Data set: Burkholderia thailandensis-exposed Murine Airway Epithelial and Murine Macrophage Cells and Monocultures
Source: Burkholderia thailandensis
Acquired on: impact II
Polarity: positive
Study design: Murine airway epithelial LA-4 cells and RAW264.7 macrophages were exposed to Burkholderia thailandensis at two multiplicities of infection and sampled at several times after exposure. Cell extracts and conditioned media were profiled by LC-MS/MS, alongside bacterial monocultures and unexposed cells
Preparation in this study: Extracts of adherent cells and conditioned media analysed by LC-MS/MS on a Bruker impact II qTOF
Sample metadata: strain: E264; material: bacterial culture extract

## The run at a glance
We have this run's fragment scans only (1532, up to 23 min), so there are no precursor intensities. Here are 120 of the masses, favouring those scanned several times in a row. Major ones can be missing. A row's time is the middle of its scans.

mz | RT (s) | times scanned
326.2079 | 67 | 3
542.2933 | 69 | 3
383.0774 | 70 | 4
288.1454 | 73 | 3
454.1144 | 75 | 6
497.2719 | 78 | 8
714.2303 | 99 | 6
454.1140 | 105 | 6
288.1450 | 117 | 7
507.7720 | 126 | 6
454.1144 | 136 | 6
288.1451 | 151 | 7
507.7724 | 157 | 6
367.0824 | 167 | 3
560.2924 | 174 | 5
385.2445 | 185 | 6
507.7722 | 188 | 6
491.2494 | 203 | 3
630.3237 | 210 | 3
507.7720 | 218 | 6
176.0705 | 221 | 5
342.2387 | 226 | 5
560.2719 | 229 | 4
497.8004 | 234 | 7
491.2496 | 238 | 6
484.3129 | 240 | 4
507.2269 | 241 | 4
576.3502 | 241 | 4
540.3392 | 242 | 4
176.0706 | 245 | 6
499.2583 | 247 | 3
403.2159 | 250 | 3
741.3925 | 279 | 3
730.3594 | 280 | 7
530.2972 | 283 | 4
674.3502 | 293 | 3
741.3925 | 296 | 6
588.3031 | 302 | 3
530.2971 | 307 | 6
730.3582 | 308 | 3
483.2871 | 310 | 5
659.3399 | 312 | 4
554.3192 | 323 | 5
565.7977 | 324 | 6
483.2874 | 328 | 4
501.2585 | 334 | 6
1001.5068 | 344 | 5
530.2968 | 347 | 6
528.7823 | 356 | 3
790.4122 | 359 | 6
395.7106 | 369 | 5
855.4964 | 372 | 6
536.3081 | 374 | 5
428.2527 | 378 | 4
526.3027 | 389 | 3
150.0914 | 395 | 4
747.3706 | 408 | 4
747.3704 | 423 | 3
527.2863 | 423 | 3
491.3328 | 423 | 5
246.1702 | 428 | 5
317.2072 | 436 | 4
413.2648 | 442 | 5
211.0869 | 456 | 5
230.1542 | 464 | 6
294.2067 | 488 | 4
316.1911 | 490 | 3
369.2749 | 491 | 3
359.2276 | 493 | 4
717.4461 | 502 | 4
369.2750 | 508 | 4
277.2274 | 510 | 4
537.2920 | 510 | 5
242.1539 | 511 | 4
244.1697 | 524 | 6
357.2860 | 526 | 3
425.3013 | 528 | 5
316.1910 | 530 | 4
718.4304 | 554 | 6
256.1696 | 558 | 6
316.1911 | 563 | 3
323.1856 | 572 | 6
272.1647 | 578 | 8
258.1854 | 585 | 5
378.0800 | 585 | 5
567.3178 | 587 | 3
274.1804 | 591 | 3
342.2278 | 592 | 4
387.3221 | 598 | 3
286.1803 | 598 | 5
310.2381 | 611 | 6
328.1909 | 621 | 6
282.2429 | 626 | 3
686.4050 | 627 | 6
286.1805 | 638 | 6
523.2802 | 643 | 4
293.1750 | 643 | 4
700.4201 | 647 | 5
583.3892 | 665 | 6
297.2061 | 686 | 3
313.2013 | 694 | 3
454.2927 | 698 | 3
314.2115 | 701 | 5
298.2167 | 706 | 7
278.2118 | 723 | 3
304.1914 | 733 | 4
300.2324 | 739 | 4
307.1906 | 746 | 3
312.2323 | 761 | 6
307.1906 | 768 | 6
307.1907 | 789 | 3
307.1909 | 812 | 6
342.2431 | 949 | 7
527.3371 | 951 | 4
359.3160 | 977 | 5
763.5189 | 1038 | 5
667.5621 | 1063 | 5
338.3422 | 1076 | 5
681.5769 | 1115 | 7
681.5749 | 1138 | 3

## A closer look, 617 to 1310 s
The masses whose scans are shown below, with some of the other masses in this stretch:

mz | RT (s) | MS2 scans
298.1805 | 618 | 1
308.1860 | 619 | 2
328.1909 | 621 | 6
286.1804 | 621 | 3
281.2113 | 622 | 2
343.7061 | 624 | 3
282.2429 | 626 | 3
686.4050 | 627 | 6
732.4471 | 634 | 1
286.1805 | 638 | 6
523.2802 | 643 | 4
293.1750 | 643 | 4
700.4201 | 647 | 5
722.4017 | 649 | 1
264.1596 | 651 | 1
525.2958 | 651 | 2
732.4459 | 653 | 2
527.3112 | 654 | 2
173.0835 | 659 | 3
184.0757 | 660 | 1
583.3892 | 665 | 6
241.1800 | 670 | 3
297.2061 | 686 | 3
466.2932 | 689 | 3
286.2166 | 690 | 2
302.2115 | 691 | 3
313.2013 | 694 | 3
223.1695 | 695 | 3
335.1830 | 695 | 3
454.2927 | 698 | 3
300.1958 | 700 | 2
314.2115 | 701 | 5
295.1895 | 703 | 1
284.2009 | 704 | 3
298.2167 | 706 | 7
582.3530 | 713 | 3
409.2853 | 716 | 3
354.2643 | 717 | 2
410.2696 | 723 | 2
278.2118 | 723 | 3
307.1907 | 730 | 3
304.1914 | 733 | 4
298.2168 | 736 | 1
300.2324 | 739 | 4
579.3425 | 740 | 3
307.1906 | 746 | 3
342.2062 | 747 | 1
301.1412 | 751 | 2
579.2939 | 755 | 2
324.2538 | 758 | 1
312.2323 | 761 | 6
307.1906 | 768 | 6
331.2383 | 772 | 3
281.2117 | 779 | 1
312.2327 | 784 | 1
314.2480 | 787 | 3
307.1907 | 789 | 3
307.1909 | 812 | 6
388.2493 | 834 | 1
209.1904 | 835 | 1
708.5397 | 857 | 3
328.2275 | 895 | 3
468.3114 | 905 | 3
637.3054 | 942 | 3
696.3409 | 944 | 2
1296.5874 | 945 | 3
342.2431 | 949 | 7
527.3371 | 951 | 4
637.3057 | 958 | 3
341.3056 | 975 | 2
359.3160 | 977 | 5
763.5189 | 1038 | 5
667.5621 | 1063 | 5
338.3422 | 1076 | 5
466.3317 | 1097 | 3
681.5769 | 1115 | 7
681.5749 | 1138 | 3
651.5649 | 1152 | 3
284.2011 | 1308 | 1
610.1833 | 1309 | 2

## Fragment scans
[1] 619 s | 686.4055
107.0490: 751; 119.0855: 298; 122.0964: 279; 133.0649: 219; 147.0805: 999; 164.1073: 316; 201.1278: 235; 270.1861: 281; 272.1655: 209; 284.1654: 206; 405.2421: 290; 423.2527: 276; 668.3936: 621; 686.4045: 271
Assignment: Fragment formulas: 668.3936 C42H54NO6+, 164.1073 C10H14NO+, 147.0805 C10H11O+, 107.0490 C7H7O+. Formula only (level 4): C42H55NO7, [M+H]+.

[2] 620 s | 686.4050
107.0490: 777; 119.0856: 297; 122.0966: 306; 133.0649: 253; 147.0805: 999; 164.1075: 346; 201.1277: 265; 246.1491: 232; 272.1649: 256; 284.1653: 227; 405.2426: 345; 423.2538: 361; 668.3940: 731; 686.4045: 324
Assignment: Peaks explained: 668.3940 C42H54NO6+, 423.2538 C27H35O4+, 147.0805 C10H11O+, 107.0490 C7H7O+. Best formula C42H55NO7 as [M+H]+; not identified further.

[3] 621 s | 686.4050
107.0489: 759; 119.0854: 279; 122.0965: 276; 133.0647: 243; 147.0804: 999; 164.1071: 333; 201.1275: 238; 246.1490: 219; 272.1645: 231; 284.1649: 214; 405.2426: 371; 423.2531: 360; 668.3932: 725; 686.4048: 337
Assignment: Level 4: C42H56NO7+.

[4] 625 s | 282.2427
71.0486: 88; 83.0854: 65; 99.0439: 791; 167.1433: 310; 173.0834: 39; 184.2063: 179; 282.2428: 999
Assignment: Assigned product ions: 184.2063 C12H26N+, 167.1433 C11H19O+, 99.0439 C5H7O2+, 83.0854 C6H11+, 71.0486 C4H7O+. Tentative composition C17H32NO2+. Confidence 0.87.

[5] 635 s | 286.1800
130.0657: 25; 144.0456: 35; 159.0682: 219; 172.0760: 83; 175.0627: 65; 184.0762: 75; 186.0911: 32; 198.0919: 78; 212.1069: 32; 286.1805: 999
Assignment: Fragment formulas: 198.0919 C13H12NO+, 172.0760 C11H10NO+. Level 3: C18H23NO2 | [M+H]+ | CCCCCC=CCc1c(C)c(O)c2ccccc2[n+]1[O-] or isomer

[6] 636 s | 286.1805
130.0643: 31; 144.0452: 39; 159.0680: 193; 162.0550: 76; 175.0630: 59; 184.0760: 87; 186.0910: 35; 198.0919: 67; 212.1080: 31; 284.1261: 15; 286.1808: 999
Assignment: Fragments: 212.1080 C14H14NO+, 198.0919 C13H12NO+, 186.0910 C12H12NO+, 184.0760 C12H10NO+, 162.0550 C9H8NO2+, 144.0452 C9H6NO+. Ion C18H24NO2+; neutral C18H23NO2, RDBE 8; structure open.

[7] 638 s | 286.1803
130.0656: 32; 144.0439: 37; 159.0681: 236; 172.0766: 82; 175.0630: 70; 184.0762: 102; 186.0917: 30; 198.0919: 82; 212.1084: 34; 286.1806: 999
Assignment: Assigned ions: 198.0919 C13H12NO+, 186.0917 C12H12NO+, 184.0762 C12H10NO+, 172.0766 C11H10NO+, 144.0439 C9H6NO+, 130.0656 C9H8N+. C18H23NO2, [M+H]+: C(C=CCCCCC)c1c(C)c(O)c2ccccc2[n+]1[O-] or an isomer (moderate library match).

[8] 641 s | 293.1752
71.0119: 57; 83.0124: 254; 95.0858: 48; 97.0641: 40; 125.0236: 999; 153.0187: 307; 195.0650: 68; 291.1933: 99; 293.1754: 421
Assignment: Fragment formulas: 153.0187 C7H5O4+, 125.0236 C6H5O3+. The ion is C17H25O4+. Confidence 0.99.

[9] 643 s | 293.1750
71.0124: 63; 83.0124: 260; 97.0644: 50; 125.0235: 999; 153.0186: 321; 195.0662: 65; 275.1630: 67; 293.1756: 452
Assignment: Assigned ions: 195.0662 C10H11O4+, 153.0186 C7H5O4+, 125.0235 C6H5O3+, 97.0644 C6H9O+, 83.0124 C4H3O2+, 71.0124 C3H3O2+. The ion is C17H25O4+. Confidence 0.99.

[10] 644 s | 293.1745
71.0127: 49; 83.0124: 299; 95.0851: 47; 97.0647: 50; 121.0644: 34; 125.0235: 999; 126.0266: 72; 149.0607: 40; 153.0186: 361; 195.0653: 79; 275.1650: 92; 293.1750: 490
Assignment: Peaks explained: 153.0186 C7H5O4+, 125.0235 C6H5O3+, 83.0124 C4H3O2+. The ion is C17H25O4+. Confidence 0.99.

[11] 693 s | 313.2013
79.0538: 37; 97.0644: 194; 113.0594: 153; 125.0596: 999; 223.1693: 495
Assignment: Assigned product ions: 223.1693 C14H23O2+, 125.0596 C7H9O2+. Ion C17H29O5+, likely [M+H]+ of C17H28O5; structure open. Confidence 0.73.

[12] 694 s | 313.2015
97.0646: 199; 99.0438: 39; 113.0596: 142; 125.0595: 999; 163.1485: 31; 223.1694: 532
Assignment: Peaks explained: 223.1694 C14H23O2+, 125.0595 C7H9O2+, 97.0646 C6H9O+. Ion C17H29O5+, likely [M+H]+ of C17H28O5; structure open. Confidence 0.73.

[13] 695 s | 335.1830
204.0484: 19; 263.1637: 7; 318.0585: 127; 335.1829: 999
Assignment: Elutes with scan 11, and the two masses fit one molecule, C17H28O5, as [M+H]+ there and [M+Na]+ here. So this ion is probably C17H28NaO5+.

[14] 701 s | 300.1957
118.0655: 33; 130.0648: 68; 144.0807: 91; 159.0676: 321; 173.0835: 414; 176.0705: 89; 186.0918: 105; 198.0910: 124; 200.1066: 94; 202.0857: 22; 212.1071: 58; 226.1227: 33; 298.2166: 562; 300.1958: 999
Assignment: Fragments: 200.1066 C13H14NO+, 198.0910 C13H12NO+, 186.0918 C12H12NO+, 176.0705 C10H10NO2+, 144.0807 C10H10N+, 130.0648 C9H8N+. Ion C19H26NO2+, likely [M+H]+ of C19H25NO2; structure open. Confidence 0.96.
Candidates for C19H25NO2 [M+H]+, with the chance of each: 1-hydroxy-3-methyl-2-[(E)-non-2-enyl]quinolin-4-one, CCCCCCC=CCc1c(C)c(=O)c2ccccc2n1O (0.48) | not listed (0.52)

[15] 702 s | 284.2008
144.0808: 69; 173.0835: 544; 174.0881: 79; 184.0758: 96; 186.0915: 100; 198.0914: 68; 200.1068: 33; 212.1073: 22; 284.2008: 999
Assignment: Peaks explained: 186.0915 C12H12NO+, 184.0758 C12H10NO+, 144.0808 C10H10N+. Tentatively 3-methyl-2-[(E)-non-2-enyl]-1H-quinolin-4-one, CCCCCCC=CCc1[nH]c2ccccc2c(=O)c1C (C19H25NO, [M+H]+). Confidence 0.62.
Candidates for C19H25NO [M+H]+, with the chance of each: 3-methyl-2-[(E)-non-2-enyl]-1H-quinolin-4-one, CCCCCCC=CCc1[nH]c2ccccc2c(=O)c1C (0.62) | 2-methyl-3-[(Z)-non-2-enyl]-1H-quinolin-4-one, CCCCCCC=CCc1c(C)[nH]c2ccccc2c1=O (0.06) | not listed (0.32)

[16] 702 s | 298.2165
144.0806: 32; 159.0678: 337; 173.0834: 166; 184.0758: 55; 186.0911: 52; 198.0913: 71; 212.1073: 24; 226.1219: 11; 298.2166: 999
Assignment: Assigned ions: 198.0913 C13H12NO+, 186.0911 C12H12NO+, 184.0758 C12H10NO+, 144.0806 C10H10N+. Tentatively CCCCCCCCC=CCc1cc(=O)c2ccccc2[nH]1 or a related isomer (C20H27NO, [M+H]+). Confidence 0.68. Class: Quinolines and derivatives.
Candidates for C20H27NO [M+H]+, with the chance of each: CCCCCCCCC=CCc1cc(=O)c2ccccc2[nH]1 (0.17) | 3-ethyl-2-non-1-enyl-1H-quinolin-4-one, CCCCCCCC=Cc1[nH]c2ccccc2c(=O)c1CC (0.13) | CCCCCCCC=CCc1cc(=O)c2ccccc2n1C (in silico) (0.11) | 2-dec-2-enyl-3-methyl-1H-quinolin-4-one, CCCCCCCC=CCc1[nH]c2ccccc2c(=O)c1C (in silico) (0.05) | not listed (0.54)

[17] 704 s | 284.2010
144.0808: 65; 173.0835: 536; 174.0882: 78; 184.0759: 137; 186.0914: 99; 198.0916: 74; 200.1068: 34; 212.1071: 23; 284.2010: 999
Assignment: Peaks explained: 212.1071 C14H14NO+, 200.1068 C13H14NO+, 198.0916 C13H12NO+, 186.0914 C12H12NO+, 184.0759 C12H10NO+, 144.0808 C10H10N+. Tentatively 3-methyl-2-[(E)-non-2-enyl]-1H-quinolin-4-one, CCCCCCC=CCc1[nH]c2ccccc2c(=O)c1C (C19H25NO, [M+H]+). Confidence 0.62.
Candidates for C19H25NO [M+H]+, with the chance of each: 3-methyl-2-[(E)-non-2-enyl]-1H-quinolin-4-one, CCCCCCC=CCc1[nH]c2ccccc2c(=O)c1C (0.62) | 2-methyl-3-[(Z)-non-2-enyl]-1H-quinolin-4-one, CCCCCCC=CCc1c(C)[nH]c2ccccc2c1=O (0.06) | not listed (0.32)

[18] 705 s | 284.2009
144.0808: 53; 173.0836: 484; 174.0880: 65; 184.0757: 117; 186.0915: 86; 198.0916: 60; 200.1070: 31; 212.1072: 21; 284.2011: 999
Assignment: Peaks explained: 198.0916 C13H12NO+, 186.0915 C12H12NO+, 184.0757 C12H10NO+. Tentatively 3-methyl-2-[(E)-non-2-enyl]-1H-quinolin-4-one, CCCCCCC=CCc1[nH]c2ccccc2c(=O)c1C (C19H25NO, [M+H]+). Confidence 0.62.
Candidates for C19H25NO [M+H]+, with the chance of each: 3-methyl-2-[(E)-non-2-enyl]-1H-quinolin-4-one, CCCCCCC=CCc1[nH]c2ccccc2c(=O)c1C (0.62) | 2-methyl-3-[(Z)-non-2-enyl]-1H-quinolin-4-one, CCCCCCC=CCc1c(C)[nH]c2ccccc2c1=O (0.06) | not listed (0.32)

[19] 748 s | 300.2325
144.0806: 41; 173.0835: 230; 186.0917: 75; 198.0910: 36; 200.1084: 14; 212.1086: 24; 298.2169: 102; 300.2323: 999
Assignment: Assigned ions: 186.0917 C12H12NO+, 144.0806 C10H10N+. Ion C20H30NO+, likely [M+H]+ of C20H29NO; structure open. Confidence 0.97.
Candidates for C20H29NO [M+H]+, with the chance of each: 2-decyl-3-methyl-1H-quinolin-4-one, CCCCCCCCCCc1[nH]c2ccccc2c(=O)c1C (in silico) (0.19) | 2-Undecyl-4(1H)-quinolinone, CCCCCCCCCCCc1cc(=O)c2ccccc2[nH]1 (0.04) | CCCCCCCCCCc1cc(OC)c2ccccc2n1 (0.04) | 2-(6,7-dimethyloctyl)-3-methyl-1H-quinolin-4-one, Cc1c(CCCCCC(C)C(C)C)[nH]c2ccccc2c1=O (0.04) | 1-methyl-2-n-decylquinolin-4(1h)-one, CCCCCCCCCCc1cc(=O)c2ccccc2n1C (0.03) | not listed (0.66)

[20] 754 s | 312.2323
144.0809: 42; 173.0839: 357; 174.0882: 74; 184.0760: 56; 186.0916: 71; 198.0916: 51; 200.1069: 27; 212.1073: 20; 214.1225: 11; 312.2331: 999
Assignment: Assigned ions: 198.0916 C13H12NO+, 186.0916 C12H12NO+, 184.0760 C12H10NO+, 144.0809 C10H10N+. Level 2: C21H29NO | [M+H]+ | CCCCCCCCC=CCc1[nH]c2ccccc2c(=O)c1C Branching and double-bond position are not determined by this spectrum.

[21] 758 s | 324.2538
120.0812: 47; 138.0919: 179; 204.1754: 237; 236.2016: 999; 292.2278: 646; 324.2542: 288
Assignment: Mass differences fit CH4O to 292.2278. Peaks explained: 292.2278 C18H30NO2+, 236.2016 C15H26NO+, 204.1754 C14H22N+, 138.0919 C8H12NO+, 120.0812 C8H10N+. Tentative composition C19H34NO3+. Confidence 0.87.

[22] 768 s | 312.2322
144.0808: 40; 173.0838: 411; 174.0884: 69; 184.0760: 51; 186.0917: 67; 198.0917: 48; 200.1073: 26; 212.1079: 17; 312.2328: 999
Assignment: Assigned product ions: 198.0917 C13H12NO+, 186.0917 C12H12NO+, 184.0760 C12H10NO+. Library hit: CCCCCCCCC=CCc1[nH]c2ccccc2c(=O)c1C; C21H29NO; [M+H]+. Chain isomers are possible.

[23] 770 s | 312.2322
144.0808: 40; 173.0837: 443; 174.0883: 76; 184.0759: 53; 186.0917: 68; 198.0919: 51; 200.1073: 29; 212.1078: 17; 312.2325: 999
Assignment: Fragments: 186.0917 C12H12NO+, 184.0759 C12H10NO+. C21H29NO, [M+H]+, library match (level 2). SMILES CCCCCCCCC=CCc1[nH]c2ccccc2c(=O)c1C The spectrum does not place double bonds or branches.

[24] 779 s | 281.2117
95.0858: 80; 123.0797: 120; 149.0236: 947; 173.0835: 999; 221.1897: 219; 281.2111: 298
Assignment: Mass differences fit C2H4O2 to 221.1897. Fragments with one fitting formula: 95.0858 C7H11+.

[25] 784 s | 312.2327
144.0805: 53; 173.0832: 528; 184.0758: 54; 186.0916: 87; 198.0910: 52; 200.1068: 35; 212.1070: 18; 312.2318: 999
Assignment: Peaks explained: 186.0916 C12H12NO+, 184.0758 C12H10NO+, 144.0805 C10H10N+. [M+H]+ of C21H29NO; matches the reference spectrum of C(C=CCc1[nH]c2ccccc2c(=O)c1C)CCCCCCC. Chain, branch and double-bond positions are not determined.

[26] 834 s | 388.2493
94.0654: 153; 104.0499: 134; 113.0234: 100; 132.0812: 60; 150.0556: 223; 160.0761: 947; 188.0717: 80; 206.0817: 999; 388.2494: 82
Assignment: Fragments with one fitting formula: 132.0812 C9H10N+, 113.0234 C5H5O3+, 104.0499 C7H6N+, 94.0654 C6H8N+.

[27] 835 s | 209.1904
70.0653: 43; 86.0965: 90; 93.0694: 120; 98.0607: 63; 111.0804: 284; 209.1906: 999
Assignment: Fragments with one fitting formula: 111.0804 C7H11O+.

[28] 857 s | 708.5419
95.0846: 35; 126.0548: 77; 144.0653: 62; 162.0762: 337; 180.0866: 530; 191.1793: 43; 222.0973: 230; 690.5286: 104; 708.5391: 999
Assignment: Assigned ions: 180.0866 C6H14NO5+, 162.0762 C6H12NO4+. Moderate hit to Bacteriohopanetetrol carbapseudopentose ether, CC(CCC(O)C(O)C(O)COC1C(N)C(O)C(O)C1(O)CO)C1CCC2(C)C1CCC1(C)C2CCC2C3(C)CCCC(C)(C)C3CCC21C; C41H73NO8 as [M+H]+. The formula is firmer than the structure.

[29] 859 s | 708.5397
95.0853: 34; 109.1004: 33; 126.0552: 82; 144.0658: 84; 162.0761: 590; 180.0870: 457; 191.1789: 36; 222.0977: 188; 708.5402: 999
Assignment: Fragments: 222.0977 C8H16NO6+, 180.0870 C6H14NO5+, 162.0761 C6H12NO4+. Level 3: C41H73NO8 | [M+H]+ | Bacteriohopanetetrol carbapseudopentose ether or isomer | CC(CCC(O)C(O)C(O)COC1C(N)C(O)C(O)C1(O)CO)C1CCC2(C)C1CCC1(C)C2CCC2C3(C)CCCC(C)(C)C3CCC21C

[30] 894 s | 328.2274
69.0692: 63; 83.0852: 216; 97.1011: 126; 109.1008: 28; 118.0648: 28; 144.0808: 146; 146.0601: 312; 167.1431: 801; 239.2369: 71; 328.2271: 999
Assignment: C21H30NO2+ fits the precursor's mass; [M+H]+ of C21H29NO2. Structure not assigned.

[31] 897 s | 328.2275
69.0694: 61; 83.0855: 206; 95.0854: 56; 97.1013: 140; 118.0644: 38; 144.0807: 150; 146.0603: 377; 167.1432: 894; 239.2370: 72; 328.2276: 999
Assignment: Tentative formulas, best first: C21H30NO2+ 0.85. The first would be C21H29NO2 as [M+H]+. If C21H30NO2+: peaks explained: 167.1432 C11H19O+, 146.0603 C9H8NO+, 83.0855 C6H11+.

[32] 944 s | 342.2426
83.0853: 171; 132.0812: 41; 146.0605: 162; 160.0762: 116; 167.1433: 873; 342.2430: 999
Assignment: Fragment formulas: 167.1433 C11H19O+, 160.0762 C10H10NO+, 146.0605 C9H8NO+, 83.0853 C6H11+. Ion C22H32NO2+, likely [M+H]+ of C22H31NO2; structure open. Confidence 0.71.

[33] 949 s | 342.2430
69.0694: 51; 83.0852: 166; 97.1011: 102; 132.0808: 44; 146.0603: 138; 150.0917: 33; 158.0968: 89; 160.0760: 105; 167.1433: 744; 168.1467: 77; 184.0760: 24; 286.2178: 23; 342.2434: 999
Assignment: Ion C22H32NO2+, likely [M+H]+ of C22H31NO2; structure open. Confidence 0.72.

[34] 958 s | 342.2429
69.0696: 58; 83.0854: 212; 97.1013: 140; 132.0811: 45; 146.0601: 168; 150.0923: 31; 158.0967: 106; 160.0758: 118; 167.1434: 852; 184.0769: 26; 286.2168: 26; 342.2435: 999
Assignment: Fragments: 167.1434 C11H19O+, 160.0758 C10H10NO+, 158.0967 C11H12N+, 146.0601 C9H8NO+, 97.1013 C7H13+, 83.0854 C6H11+. Ion C22H32NO2+, likely [M+H]+ of C22H31NO2; structure open. Confidence 0.72.

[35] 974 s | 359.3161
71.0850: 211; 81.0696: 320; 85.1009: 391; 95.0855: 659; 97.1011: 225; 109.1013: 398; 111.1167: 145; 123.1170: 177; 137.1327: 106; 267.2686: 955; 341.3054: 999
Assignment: Neutral losses: H2O (water) to 341.3054. [M+H]+ of C21H42O4. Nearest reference: MG 18:0; the fit is partial. Branching and the place of the chain on the backbone are not determined.

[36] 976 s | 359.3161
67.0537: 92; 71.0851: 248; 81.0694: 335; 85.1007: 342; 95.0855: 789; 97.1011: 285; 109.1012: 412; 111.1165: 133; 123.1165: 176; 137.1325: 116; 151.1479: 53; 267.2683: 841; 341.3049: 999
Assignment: Fragment formulas: 341.3049 C21H41O3+, 267.2683 C18H35O+, 109.1012 C8H13+, 95.0855 C7H11+. C21H42O4, [M+H]+: MG 18:0 or an isomer (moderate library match).

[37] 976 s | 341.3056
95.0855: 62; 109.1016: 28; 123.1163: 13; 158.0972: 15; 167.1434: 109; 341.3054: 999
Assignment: Elutes with scan 35, and together they fit one molecule, C21H42O4, as [M+H]+ there and [M+H-H2O]+ here. That would make the ion C21H41O3+.

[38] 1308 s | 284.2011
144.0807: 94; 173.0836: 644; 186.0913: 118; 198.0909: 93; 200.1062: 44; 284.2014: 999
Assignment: Peaks explained: 198.0909 C13H12NO+, 186.0913 C12H12NO+, 144.0807 C10H10N+. Tentatively 3-methyl-2-[(E)-non-2-enyl]-1H-quinolin-4-one, CCCCCCC=CCc1[nH]c2ccccc2c(=O)c1C or a related isomer (C19H25NO, [M+H]+). Confidence 0.51. Class: Quinolines and derivatives.
Candidates for C19H25NO [M+H]+, with the chance of each: 3-methyl-2-[(E)-non-2-enyl]-1H-quinolin-4-one, CCCCCCC=CCc1[nH]c2ccccc2c(=O)c1C (0.30) | not listed (0.70)

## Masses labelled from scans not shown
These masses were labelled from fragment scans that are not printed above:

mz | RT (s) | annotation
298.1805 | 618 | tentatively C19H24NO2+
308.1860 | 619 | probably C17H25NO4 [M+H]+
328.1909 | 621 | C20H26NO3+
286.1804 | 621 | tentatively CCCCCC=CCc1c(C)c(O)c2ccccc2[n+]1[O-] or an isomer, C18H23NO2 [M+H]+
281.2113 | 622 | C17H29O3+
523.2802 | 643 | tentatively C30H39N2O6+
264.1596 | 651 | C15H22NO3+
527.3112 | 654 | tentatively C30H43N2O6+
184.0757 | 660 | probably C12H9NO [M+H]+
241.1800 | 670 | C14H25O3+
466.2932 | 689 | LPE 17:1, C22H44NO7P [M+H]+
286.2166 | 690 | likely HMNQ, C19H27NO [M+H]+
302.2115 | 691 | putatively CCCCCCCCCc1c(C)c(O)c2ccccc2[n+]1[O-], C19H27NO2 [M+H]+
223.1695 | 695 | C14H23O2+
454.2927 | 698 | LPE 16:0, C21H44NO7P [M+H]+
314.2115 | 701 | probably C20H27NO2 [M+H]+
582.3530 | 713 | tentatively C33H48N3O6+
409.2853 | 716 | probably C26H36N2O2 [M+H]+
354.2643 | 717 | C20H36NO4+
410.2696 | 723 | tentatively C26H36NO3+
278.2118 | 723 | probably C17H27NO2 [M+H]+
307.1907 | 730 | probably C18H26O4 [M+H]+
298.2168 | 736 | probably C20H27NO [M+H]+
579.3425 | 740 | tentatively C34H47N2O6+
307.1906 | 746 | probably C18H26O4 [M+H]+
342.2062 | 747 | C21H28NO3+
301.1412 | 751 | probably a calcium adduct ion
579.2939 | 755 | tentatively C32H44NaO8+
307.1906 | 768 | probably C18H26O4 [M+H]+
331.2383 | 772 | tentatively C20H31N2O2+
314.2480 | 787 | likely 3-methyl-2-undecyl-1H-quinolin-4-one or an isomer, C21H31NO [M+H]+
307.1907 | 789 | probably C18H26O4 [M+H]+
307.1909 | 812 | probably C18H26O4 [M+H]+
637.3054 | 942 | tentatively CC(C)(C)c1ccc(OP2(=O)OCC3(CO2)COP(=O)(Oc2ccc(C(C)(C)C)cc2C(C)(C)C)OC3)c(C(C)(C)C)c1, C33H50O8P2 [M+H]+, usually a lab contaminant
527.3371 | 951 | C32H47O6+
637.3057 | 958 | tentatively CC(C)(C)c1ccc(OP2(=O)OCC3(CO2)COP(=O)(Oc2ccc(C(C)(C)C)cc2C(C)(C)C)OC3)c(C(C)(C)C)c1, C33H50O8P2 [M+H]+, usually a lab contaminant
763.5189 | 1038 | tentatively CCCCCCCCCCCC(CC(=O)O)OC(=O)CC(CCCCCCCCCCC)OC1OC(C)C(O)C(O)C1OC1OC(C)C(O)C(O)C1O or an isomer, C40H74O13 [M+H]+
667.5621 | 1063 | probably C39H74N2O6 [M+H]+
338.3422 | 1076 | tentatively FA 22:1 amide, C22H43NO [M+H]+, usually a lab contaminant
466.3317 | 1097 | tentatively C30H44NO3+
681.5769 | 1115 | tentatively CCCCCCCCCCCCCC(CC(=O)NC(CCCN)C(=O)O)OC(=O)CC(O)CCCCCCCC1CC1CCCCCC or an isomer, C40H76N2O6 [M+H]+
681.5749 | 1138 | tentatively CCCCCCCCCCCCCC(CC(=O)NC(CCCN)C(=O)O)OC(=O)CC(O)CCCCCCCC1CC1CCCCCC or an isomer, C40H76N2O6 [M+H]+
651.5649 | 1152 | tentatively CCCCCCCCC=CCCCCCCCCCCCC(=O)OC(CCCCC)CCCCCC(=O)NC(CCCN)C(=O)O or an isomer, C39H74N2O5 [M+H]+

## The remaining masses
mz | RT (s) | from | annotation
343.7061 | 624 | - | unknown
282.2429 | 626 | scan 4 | tentatively C17H32NO2+
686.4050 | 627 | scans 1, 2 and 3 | probably C42H55NO7 [M+H]+
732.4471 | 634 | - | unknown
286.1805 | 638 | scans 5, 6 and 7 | tentatively CCCCCC=CCc1c(C)c(O)c2ccccc2[n+]1[O-] or an isomer, C18H23NO2 [M+H]+
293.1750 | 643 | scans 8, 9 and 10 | C17H25O4+
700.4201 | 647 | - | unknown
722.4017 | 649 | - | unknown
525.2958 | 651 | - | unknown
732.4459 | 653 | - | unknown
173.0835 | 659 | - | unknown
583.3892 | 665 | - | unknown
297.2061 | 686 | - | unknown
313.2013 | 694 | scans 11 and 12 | probably C17H28O5 [M+H]+
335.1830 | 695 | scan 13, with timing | probably [M+Na]+ of the molecule that gives 313.2013 (C17H28O5)
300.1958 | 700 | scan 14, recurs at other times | probably C19H25NO2 [M+H]+ (perhaps background, or a peak's tail)
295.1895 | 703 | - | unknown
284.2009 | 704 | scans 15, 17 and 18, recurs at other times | tentatively 3-methyl-2-[(E)-non-2-enyl]-1H-quinolin-4-one, C19H25NO [M+H]+ (perhaps background, or a peak's tail)
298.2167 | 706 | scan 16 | tentatively CCCCCCCCC=CCc1cc(=O)c2ccccc2[nH]1 or an isomer, C20H27NO [M+H]+
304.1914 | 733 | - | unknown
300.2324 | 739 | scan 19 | probably C20H29NO [M+H]+
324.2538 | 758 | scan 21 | tentatively C19H34NO3+
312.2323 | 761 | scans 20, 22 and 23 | putatively CCCCCCCCC=CCc1[nH]c2ccccc2c(=O)c1C or an isomer, C21H29NO [M+H]+
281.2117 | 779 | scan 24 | unknown
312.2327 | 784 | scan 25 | putatively CCCCCCCCC=CCc1[nH]c2ccccc2c(=O)c1C or an isomer, C21H29NO [M+H]+
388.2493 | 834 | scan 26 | unknown
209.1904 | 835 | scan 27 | unknown
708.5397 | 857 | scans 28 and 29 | tentatively Bacteriohopanetetrol carbapseudopentose ether or an isomer, C41H73NO8 [M+H]+
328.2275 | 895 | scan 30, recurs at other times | probably C21H29NO2 [M+H]+ (perhaps background, or a peak's tail)
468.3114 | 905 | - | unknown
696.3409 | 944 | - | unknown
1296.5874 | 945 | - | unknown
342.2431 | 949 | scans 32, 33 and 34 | probably C22H31NO2 [M+H]+
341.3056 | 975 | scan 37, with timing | probably [M+H-H2O]+ of the molecule that gives 359.3160 (tentatively MG 18:0 or an isomer)
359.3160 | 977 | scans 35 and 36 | tentatively MG 18:0 or an isomer, C21H42O4 [M+H]+
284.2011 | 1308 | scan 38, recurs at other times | tentatively 3-methyl-2-[(E)-non-2-enyl]-1H-quinolin-4-one or an isomer, C19H25NO [M+H]+ (perhaps background, or a peak's tail)
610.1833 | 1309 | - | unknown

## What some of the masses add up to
- At 694 s, 2 masses probably come from one molecule, C17H28O5: 313.2013 [M+H]+ and 335.1830 [M+Na]+.
- At 977 s, 2 masses probably come from one molecule, tentatively MG 18:0 or an isomer (C21H42O4): 359.3160 [M+H]+ and 341.3056 [M+H-H2O]+.